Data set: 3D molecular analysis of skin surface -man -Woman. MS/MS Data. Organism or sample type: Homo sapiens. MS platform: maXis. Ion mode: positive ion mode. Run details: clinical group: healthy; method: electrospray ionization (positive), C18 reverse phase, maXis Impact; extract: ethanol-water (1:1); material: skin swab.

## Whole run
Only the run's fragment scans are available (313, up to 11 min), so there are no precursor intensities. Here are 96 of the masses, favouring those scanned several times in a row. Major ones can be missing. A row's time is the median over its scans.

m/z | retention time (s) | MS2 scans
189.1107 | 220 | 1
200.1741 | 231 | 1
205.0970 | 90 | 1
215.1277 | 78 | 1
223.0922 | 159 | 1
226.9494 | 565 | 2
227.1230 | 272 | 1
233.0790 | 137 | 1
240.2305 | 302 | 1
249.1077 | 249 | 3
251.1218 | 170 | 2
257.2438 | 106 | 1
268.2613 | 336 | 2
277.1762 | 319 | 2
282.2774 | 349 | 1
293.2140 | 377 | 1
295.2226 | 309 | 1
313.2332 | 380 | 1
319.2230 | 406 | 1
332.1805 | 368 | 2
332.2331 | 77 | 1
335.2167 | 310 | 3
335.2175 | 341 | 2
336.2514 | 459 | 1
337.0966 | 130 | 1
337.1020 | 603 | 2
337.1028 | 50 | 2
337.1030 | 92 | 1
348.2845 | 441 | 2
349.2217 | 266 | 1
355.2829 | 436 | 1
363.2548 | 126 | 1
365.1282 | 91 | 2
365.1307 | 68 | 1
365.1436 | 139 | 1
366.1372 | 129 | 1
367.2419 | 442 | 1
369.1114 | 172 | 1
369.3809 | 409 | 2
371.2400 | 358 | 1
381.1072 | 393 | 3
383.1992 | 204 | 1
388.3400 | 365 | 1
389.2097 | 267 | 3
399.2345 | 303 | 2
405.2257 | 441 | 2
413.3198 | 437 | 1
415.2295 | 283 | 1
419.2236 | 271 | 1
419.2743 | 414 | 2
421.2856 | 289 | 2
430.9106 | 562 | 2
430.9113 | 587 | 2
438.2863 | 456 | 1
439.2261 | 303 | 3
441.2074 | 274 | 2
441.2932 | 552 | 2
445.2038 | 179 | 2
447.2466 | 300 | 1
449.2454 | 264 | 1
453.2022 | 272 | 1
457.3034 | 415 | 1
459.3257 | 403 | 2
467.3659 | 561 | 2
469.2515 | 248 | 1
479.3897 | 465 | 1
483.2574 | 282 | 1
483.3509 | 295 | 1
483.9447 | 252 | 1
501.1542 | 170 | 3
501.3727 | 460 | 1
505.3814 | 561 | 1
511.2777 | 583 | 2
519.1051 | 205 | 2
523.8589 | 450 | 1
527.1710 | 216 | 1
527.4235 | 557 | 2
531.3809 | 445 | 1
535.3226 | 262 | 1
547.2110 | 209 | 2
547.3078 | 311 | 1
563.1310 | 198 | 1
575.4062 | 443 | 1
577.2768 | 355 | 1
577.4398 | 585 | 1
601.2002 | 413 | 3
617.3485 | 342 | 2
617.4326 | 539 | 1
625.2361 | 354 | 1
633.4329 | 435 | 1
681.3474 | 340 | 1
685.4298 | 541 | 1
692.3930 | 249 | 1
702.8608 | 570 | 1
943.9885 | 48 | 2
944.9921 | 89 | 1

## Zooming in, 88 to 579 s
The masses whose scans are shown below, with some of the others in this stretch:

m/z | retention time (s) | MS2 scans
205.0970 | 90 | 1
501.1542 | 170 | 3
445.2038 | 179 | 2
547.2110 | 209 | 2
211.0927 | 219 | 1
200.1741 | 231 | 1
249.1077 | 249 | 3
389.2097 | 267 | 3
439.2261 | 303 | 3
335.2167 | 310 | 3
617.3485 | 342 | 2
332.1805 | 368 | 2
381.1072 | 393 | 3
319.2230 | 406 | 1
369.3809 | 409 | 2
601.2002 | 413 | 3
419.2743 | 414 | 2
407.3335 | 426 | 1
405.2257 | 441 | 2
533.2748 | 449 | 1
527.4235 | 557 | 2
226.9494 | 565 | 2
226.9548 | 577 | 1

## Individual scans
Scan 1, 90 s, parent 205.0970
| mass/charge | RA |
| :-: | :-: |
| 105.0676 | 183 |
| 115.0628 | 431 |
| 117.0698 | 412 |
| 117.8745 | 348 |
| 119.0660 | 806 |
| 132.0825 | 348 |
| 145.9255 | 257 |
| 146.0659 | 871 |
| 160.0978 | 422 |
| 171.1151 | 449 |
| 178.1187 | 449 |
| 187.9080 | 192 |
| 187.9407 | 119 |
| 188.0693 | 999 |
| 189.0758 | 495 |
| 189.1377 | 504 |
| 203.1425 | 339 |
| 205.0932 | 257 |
Best ion formula, uncertain: C11H13N2O2+. Much of the strong signal is not assigned to this ion.

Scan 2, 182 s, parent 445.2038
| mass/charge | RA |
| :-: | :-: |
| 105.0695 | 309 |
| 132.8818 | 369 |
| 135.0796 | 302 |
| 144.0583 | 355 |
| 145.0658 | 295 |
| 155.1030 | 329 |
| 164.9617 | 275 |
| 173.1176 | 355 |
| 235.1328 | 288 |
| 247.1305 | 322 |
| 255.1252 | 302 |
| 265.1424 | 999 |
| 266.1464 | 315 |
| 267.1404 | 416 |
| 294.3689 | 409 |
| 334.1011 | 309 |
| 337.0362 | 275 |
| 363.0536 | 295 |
Best ion formula, uncertain: C21H33O10+. This scan alone may not settle the call. Much of the strong signal is not assigned to this ion.

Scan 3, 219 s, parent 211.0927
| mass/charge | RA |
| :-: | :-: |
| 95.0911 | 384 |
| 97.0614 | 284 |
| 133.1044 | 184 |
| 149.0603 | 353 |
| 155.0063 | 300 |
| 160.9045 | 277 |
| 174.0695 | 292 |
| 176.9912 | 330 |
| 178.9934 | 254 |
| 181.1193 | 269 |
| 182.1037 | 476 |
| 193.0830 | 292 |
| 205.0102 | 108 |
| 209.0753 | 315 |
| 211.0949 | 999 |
Best ion formula, uncertain: C9H16NaO4+. This ion alone may not settle the call. Much of the strong signal is not assigned to this ion.

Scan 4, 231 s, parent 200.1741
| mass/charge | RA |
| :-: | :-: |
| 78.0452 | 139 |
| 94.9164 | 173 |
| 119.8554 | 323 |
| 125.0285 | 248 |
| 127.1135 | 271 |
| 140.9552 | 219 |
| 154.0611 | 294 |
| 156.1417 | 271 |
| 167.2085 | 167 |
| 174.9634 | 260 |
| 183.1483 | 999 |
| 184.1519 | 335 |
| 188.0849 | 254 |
The ion is C10H22N3O+. This scan alone may not settle the call. Much of the strong signal is not assigned to this ion.

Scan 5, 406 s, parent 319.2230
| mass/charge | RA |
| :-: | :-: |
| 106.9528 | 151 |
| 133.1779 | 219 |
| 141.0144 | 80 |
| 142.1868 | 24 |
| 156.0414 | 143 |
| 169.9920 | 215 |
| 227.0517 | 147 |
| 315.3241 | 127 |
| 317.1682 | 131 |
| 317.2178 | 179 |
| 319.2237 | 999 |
Best ion formula, uncertain: C18H32NaO3+. This ion alone may not settle the call. Much of the strong signal is not assigned to this ion.

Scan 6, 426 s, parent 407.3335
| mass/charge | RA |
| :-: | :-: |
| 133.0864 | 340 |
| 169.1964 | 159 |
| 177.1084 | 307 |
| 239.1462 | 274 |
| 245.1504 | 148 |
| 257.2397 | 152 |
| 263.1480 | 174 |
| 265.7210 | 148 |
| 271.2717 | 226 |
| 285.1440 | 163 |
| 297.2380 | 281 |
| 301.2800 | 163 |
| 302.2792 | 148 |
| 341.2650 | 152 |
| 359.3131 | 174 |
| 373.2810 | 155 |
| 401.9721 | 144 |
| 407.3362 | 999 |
Best ion formula, uncertain: C22H47O6+. This scan alone may not settle the call. Much of the strong signal is not assigned to this ion.

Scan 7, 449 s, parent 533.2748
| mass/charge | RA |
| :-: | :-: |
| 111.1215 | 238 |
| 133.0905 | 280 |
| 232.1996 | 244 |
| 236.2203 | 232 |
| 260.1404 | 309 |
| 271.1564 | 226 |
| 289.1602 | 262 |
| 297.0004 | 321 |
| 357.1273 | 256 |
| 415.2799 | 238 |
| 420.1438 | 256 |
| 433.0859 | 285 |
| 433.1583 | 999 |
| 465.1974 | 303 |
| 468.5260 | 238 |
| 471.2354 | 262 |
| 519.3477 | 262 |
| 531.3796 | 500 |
Best ion formula, uncertain: C35H37N2O3+. This scan alone may not settle the call.

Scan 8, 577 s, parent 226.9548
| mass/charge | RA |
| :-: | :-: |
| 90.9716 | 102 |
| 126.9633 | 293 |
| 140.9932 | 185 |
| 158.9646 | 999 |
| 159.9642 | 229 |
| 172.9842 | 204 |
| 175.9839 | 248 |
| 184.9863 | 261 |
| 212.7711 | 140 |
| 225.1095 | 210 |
Reads as inorganic or metal-containing ion. Estimated probability 0.65.

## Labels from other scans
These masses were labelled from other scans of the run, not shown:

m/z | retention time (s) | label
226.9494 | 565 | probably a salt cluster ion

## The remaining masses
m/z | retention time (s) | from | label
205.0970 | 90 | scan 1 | tentatively C11H13N2O2+ (the spectrum may be mixed)
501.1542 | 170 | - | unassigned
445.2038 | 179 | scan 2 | tentatively C21H33O10+ (the spectrum may be mixed)
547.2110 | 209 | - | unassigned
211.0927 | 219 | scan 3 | tentatively C9H16NaO4+ (the spectrum may be mixed)
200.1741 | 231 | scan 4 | probably C10H22N3O+ (the spectrum may be mixed)
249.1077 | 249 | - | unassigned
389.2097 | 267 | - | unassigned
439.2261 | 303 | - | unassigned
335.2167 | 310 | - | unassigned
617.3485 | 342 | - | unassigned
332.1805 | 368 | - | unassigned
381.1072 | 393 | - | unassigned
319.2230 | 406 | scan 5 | tentatively C18H32NaO3+ (the spectrum may be mixed)
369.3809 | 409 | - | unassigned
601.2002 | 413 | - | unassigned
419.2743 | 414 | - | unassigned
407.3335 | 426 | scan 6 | tentatively C22H47O6+ (the spectrum may be mixed)
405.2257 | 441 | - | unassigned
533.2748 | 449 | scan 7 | tentatively C35H37N2O3+
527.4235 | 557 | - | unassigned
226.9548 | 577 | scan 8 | probably an inorganic or metal-containing ion